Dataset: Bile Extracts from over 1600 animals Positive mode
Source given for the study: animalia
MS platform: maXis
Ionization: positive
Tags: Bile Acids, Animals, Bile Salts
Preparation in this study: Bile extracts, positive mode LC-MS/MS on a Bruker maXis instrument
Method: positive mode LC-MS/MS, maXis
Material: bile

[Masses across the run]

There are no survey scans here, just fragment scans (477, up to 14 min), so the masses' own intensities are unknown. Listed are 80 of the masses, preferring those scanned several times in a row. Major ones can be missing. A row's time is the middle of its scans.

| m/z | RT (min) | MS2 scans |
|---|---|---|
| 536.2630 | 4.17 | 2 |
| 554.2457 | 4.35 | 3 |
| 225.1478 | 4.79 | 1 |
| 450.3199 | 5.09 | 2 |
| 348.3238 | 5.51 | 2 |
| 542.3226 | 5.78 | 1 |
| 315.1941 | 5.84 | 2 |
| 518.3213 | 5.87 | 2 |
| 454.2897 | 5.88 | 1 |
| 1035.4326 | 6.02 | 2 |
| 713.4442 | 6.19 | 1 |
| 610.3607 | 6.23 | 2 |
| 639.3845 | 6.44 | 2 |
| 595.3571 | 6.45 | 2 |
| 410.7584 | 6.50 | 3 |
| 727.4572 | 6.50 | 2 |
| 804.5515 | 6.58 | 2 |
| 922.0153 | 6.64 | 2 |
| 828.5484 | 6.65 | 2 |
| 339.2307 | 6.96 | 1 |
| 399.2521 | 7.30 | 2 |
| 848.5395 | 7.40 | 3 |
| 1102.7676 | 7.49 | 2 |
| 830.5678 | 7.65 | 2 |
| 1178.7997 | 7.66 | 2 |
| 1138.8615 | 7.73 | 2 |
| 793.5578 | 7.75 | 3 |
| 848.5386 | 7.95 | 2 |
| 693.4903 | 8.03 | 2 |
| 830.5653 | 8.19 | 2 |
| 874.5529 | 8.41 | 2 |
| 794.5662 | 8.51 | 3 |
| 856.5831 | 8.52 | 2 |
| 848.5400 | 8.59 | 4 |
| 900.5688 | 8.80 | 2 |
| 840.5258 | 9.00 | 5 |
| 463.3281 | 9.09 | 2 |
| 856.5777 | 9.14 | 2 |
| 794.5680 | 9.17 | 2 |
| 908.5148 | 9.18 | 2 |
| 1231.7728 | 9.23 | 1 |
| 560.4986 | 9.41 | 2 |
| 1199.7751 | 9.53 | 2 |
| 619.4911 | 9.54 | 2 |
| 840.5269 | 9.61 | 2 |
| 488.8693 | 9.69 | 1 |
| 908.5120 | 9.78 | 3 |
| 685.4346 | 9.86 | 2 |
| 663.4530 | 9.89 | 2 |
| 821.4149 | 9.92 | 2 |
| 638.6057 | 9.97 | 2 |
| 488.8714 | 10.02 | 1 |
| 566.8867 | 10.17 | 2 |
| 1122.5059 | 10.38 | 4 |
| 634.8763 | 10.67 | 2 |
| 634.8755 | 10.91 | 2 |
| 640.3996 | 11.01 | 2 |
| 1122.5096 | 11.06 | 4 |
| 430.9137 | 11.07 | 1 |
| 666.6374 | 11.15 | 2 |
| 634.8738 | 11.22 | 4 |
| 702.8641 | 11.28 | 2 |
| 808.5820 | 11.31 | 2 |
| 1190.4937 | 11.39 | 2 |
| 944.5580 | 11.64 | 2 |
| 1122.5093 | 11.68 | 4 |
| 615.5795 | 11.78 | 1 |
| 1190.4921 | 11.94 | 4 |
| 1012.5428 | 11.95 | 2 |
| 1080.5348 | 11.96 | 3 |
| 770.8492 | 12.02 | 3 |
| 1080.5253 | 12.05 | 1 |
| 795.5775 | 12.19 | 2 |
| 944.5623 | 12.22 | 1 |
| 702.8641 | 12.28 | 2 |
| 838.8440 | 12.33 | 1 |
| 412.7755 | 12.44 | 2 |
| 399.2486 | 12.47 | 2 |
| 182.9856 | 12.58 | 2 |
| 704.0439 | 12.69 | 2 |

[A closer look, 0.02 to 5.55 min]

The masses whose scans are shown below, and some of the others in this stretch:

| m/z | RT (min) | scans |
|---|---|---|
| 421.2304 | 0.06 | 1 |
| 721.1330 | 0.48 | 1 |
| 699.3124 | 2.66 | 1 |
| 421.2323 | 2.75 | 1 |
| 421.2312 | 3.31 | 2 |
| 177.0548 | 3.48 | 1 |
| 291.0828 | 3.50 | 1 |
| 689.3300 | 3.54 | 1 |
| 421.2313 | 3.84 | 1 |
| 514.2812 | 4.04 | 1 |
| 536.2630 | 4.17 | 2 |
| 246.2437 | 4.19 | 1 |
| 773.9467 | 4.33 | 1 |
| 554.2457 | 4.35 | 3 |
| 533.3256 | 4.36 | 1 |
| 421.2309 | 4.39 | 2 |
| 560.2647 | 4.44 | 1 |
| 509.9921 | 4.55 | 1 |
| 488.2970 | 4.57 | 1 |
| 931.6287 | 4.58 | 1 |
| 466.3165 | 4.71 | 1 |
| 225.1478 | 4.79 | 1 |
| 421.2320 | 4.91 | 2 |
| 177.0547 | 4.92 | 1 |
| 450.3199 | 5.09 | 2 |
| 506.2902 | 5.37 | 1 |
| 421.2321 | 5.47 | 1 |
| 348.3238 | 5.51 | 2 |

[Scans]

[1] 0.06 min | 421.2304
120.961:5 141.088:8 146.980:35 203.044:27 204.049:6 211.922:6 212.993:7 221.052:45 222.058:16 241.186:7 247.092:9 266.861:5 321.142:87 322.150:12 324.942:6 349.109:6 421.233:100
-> C18H39NaO7P+; most likely C18H39O7P as [M+Na]+. No structure assigned. Estimated probability 0.96.
Candidates for C18H39O7P [M+Na]+, with the chance of each: Tri(butoxyethyl)phosphate, CCCCOCCOP(=O)(OCCOCCCC)OCCOCCCC, p=17%; none of these, p=83%
Annotated peaks: 141.088: C6H14NaO2+; 247.092: C7H20O7P+; 321.142: C12H27NaO6P+; 421.233: C18H39NaO7P+ (precursor)

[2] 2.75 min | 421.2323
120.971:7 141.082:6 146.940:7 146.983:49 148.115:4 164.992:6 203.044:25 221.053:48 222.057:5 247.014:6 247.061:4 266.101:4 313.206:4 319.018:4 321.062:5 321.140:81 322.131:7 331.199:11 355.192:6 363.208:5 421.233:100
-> C18H39NaO7P+; most likely C18H39O7P as [M+Na]+. No structure assigned. Estimated probability 0.96. Likely class: Organic phosphoric acids and derivatives.
Candidates for C18H39O7P [M+Na]+, with the chance of each: Tri(butoxyethyl)phosphate, CCCCOCCOP(=O)(OCCOCCCC)OCCOCCCC, p=17%; none of these, p=83%
Annotated peaks: 164.992: C2H7NaO5P+; 321.140: C12H27NaO6P+; 421.233: C18H39NaO7P+ (precursor)

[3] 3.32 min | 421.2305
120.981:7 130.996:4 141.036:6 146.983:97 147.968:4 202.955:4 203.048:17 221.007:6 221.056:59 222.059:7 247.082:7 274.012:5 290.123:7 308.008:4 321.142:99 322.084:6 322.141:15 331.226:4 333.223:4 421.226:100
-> C18H39O7P, seen as [M+Na]+. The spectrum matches Tri(butoxyethyl)phosphate, CCCCOCCOP(=O)(OCCOCCCC)OCCOCCCC (MSI level 2).
Annotated peaks: 321.142: C12H27NaO6P+

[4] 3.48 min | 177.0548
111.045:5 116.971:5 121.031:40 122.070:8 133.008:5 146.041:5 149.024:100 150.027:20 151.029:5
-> Tentative composition C10H9O3+. Possibly formed in the source. Estimated probability 0.71.
Annotated peaks: 111.045: C6H7O2+ (C4H2O lost); 149.024: C8H5O3+ (C2H4 lost)

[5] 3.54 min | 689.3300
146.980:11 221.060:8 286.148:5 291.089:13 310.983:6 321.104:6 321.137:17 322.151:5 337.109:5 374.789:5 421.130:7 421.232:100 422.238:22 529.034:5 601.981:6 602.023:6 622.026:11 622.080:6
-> Tentative composition C33H53O15+. This scan alone may not settle the call.

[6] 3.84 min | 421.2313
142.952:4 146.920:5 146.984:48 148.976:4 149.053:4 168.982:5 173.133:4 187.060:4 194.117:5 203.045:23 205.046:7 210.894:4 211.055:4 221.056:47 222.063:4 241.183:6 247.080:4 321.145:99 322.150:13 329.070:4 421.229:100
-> [M+Na]+ of C18H39O7P. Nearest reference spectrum Tri(butoxyethyl)phosphate, CCCCOCCOP(=O)(OCCOCCCC)OCCOCCCC; the fit is partial, so an isomer is as likely.
Annotated peaks: 321.145: C12H27NaO6P+; 421.229: C18H39NaO7P+ (precursor)

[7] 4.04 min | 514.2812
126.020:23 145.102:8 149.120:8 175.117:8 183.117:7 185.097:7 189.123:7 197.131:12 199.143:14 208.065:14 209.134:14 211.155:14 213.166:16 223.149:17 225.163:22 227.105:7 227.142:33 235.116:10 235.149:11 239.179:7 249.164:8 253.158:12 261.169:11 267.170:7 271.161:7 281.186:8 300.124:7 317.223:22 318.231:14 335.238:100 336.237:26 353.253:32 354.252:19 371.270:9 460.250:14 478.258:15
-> C26H44NO7S+; most likely C26H43NO7S as [M+H]+. No structure assigned. Estimated probability 0.82.
Candidates for C26H43NO7S [M+H]+, with the chance of each: 7-oxo-taurodeoxycholate, CC(CCC(=O)NCCS(=O)(=O)O)C1CCC2C3C(=O)CC4CC(O)CCC4(C)C3CC(O)C12C, p=26%; none of these, p=74%
Annotated peaks: 126.020: C2H8NO3S+; 145.102: C11H13+; 183.117: C14H15+; 185.097: C10H17OS+; 197.131: C15H17+; 208.065: C7H14NO4S+; 209.134: C13H21S+; 213.166: C13H25S+; 225.163: C17H21+; 227.105: C15H15O2+; 227.142: C16H19O+; 239.179: C18H23+; 253.158: C18H21O+; 281.186: C20H25O+; 300.124: C14H22NO4S+; 317.223: C24H29+; 460.250: C26H38NO4S+ (3 H2O lost); 478.258: C26H40NO5S+ (2 H2O lost)

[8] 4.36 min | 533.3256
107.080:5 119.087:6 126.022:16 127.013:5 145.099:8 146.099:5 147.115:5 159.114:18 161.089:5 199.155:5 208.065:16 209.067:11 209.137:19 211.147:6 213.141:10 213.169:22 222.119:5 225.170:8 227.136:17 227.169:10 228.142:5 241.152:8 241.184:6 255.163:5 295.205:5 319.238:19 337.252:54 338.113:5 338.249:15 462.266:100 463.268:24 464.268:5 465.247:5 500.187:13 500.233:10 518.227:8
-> Taurocholic acid, CC(CCC(=O)NCCS(=O)(=O)O)C1CCC2C3C(O)CC4CC(O)CCC4(C)C3CC(O)C12C or a close isomer (C26H45NO7S, [M+NH4]+). Estimated probability 0.97.
Candidates for C26H45NO7S [M+NH4]+, with the chance of each: Taurocholic acid, CC(CCC(=O)NCCS(=O)(=O)O)C1CCC2C3C(O)CC4CC(O)CCC4(C)C3CC(O)C12C, p=48%; CC(CCC(=O)NCCS(=O)(=O)O)C1CCC2C3(O)CCC4CC(O)CCC4(C)C3CC(O)C12C, p=16%; CC1CC(O)CC2CC(O)C3C(CC(O)C4(C)C(C(C)CCC(=O)NCCS(=O)(=O)O)CCC34)C12, p=6%; CC(CCC(=O)NCCS(=O)(=O)O)C1CCC2C3CC(O)C4CC(O)CCC4(C)C3CC(O)C12C, p=5%; CC(CCC(=O)NCCS(=O)(=O)O)C1CCC2(O)C3C(O)CC4CC(O)CCC4(C)C3CCC12C, p=4%; none of these, p=21%
Annotated peaks: 107.080: C3H11N2O2+; 119.087: C6H15S+; 126.022: C2H8NO3S+; 127.013: C4H3N2O3+; 145.099: C11H13+; 146.099: C7H16NS+; 147.115: C11H15+; 208.065: C7H14NO4S+; 211.147: C16H19+; 213.141: C11H21N2S+; 227.136: C11H19N2O3+; 241.152: C12H21N2O3+; 462.266: C26H40NO4S+

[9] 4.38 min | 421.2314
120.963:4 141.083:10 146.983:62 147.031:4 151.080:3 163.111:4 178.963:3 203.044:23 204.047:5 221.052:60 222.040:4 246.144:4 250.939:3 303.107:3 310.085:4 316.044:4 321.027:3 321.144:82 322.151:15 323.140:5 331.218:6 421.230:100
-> C18H39NaO7P+; most likely C18H39O7P as [M+Na]+. No structure assigned. Estimated probability 0.97. Likely class: Organic phosphoric acids and derivatives.
Candidates for C18H39O7P [M+Na]+, with the chance of each: Tri(butoxyethyl)phosphate, CCCCOCCOP(=O)(OCCOCCCC)OCCOCCCC, p=17%; none of these, p=83%
Annotated peaks: 163.111: C11H15O+; 321.144: C12H27NaO6P+; 421.230: C18H39NaO7P+ (precursor)

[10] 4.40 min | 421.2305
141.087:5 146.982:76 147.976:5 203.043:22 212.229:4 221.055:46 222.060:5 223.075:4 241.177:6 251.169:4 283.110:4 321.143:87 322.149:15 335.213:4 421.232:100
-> C18H39NaO7P+; most likely C18H39O7P as [M+Na]+. No structure assigned. Estimated probability 0.98.
Candidates for C18H39O7P [M+Na]+, with the chance of each: Tri(butoxyethyl)phosphate, CCCCOCCOP(=O)(OCCOCCCC)OCCOCCCC, p=17%; none of these, p=83%
Annotated peaks: 141.087: C6H14NaO2+; 203.043: C6H13NaO4P+; 321.143: C12H27NaO6P+; 421.232: C18H39NaO7P+ (precursor)

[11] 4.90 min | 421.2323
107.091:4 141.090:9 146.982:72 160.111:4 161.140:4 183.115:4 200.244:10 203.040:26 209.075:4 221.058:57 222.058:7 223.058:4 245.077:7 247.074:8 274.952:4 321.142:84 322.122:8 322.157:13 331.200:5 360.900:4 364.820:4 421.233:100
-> C18H39NaO7P+; most likely C18H39O7P as [M+Na]+. No structure assigned. Estimated probability 0.97.
Candidates for C18H39O7P [M+Na]+, with the chance of each: Tri(butoxyethyl)phosphate, CCCCOCCOP(=O)(OCCOCCCC)OCCOCCCC, p=17%; none of these, p=83%
Annotated peaks: 141.090: C8H13O2+; 245.077: C7H18O7P+; 321.142: C12H27NaO6P+; 421.233: C18H39NaO7P+ (precursor)

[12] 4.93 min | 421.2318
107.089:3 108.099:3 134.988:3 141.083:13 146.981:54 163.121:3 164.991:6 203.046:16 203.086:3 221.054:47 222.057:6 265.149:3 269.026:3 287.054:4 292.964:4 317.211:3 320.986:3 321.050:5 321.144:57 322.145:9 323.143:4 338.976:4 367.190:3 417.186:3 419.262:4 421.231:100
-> C18H39NaO7P+; most likely C18H39O7P as [M+Na]+. No structure assigned. Estimated probability 0.96. Likely class: Organic phosphoric acids and derivatives.
Candidates for C18H39O7P [M+Na]+, with the chance of each: Tri(butoxyethyl)phosphate, CCCCOCCOP(=O)(OCCOCCCC)OCCOCCCC, p=17%; none of these, p=83%
Annotated peaks: 164.991: C2H7NaO5P+; 321.144: C12H27NaO6P+; 421.231: C18H39NaO7P+ (precursor)

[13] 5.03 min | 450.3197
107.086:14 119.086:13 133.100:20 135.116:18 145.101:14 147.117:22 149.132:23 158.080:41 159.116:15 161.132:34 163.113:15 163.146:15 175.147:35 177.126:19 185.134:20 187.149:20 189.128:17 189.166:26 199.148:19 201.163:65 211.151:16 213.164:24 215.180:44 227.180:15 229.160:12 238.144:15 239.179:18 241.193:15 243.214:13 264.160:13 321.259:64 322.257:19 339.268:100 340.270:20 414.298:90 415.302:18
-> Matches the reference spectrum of Glycoursodeoxycholic acid. Formula C26H43NO5, ion [M+H]+, structure CC(CCC(=O)NCC(=O)O)C1CCC2C3C(O)CC4CC(O)CCC4(C)C3CCC12C. Ambiguous: glycodeoxycholic acid (CC(CCC(=O)NCC(=O)O)C1CCC2C3CCC4CC(O)CCC4(C)C3CC(O)C12C) fits too.
Annotated peaks: 107.086: C8H11+; 119.086: C9H11+; 133.100: C10H13+; 135.116: C10H15+; 145.101: C11H13+; 147.117: C11H15+; 149.132: C11H17+; 158.080: C7H12NO3+; 159.116: C12H15+; 161.132: C12H17+; 175.147: C13H19+; 177.126: C12H17O+; 189.128: C13H17O+; 199.148: C15H19+; 201.163: C15H21+; 213.164: C16H21+; 215.180: C16H23+; 227.180: C17H23+; 238.144: C13H20NO3+; 239.179: C18H23+; 241.193: C18H25+; 264.160: C15H22NO3+; 339.268: C24H35O+; 414.298: C26H40NO3+ (2 H2O lost)

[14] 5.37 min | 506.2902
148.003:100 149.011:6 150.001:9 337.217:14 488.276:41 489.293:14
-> C26H45NNaO5S+; most likely C26H45NO5S as [M+Na]+. No structure assigned. Estimated probability 0.94.
Candidates for C26H45NO5S [M+Na]+, with the chance of each: CC(CCC(=O)NCCS(=O)(=O)O)C1CCC2C3C(O)CC4CCCCC4(C)C3CCC12C, p=8%; CC(CCC(=O)NCCS(=O)(=O)O)C1CCC2C3CCC4CC(O)CCC4(C)C3CC(C)C12, p=4%; none of these, p=88%
Annotated peaks: 150.001: C7H4NOS+; 488.276: C26H43NNaO4S+ (H2O lost)

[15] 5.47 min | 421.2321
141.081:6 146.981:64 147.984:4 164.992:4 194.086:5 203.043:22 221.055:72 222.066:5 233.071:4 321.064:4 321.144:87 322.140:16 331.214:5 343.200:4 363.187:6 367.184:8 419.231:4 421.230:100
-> C18H39NaO7P+; most likely C18H39O7P as [M+Na]+. No structure assigned. Estimated probability 0.96. Likely class: Organic phosphoric acids and derivatives.
Candidates for C18H39O7P [M+Na]+, with the chance of each: Tri(butoxyethyl)phosphate, CCCCOCCOP(=O)(OCCOCCCC)OCCOCCCC, p=17%; none of these, p=83%
Annotated peaks: 164.992: C2H7NaO5P+; 203.043: C6H13NaO4P+; 321.144: C12H27NaO6P+; 363.187: C15H33NaO6P+ (C3H6O lost); 421.230: C18H39NaO7P+ (precursor)

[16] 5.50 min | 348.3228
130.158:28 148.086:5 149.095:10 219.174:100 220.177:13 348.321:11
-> Ion formula C23H42NO+; adduct and structure open. Estimated probability 1.00.
Annotated peaks: 130.158: C8H20N+; 149.095: C10H13O+; 219.174: C15H23O+; 348.321: C23H42NO+ (precursor)

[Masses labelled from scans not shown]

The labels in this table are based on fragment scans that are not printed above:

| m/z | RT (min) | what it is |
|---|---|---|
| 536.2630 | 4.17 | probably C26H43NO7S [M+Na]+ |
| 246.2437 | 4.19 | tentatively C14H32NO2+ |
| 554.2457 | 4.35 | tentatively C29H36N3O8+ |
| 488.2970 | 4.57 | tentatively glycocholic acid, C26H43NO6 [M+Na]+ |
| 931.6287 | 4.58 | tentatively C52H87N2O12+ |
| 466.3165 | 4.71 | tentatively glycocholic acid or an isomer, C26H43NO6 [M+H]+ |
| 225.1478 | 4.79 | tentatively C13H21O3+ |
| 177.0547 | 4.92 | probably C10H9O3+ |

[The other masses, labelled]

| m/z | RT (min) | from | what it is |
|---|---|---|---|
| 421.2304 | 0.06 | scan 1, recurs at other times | probably C18H39O7P [M+Na]+ (perhaps background, or a peak's tail) |
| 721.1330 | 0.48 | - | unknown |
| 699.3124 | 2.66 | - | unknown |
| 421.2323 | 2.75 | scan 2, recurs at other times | probably C18H39O7P [M+Na]+ (perhaps background, or a peak's tail) |
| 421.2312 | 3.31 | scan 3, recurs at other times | putatively Tri(butoxyethyl)phosphate, C18H39O7P [M+Na]+, usually a lab contaminant (perhaps background, or a peak's tail) |
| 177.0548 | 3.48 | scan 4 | tentatively C10H9O3+ |
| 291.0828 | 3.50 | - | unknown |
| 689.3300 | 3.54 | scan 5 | tentatively C33H53O15+ |
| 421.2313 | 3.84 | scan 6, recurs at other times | tentatively Tri(butoxyethyl)phosphate or an isomer, C18H39O7P [M+Na]+, usually a lab contaminant (perhaps background, or a peak's tail) |
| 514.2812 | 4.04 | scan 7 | probably C26H43NO7S [M+H]+ |
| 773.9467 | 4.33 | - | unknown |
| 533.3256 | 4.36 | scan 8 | Taurocholic acid or an isomer, C26H45NO7S [M+NH4]+ |
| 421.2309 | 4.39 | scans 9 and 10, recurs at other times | probably C18H39O7P [M+Na]+ (perhaps background, or a peak's tail) |
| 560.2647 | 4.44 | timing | probably [M+2Na-H]+ of the molecule that gives 533.3256 (Taurocholic acid or an isomer) |
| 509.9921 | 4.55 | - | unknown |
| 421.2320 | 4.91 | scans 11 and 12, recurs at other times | probably C18H39O7P [M+Na]+ (perhaps background, or a peak's tail) |
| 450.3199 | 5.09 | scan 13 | putatively Glycoursodeoxycholic acid or an isomer, C26H43NO5 [M+H]+ |
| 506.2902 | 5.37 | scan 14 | probably C26H45NO5S [M+Na]+ |
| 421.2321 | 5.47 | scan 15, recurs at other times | probably C18H39O7P [M+Na]+ (perhaps background, or a peak's tail) |
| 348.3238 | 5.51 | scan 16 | C23H42NO+ |

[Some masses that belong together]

- At 4.36 min, 2 masses probably come from one molecule, Taurocholic acid or an isomer (C26H45NO7S): 533.3256 [M+NH4]+ and 560.2647 [M+2Na-H]+.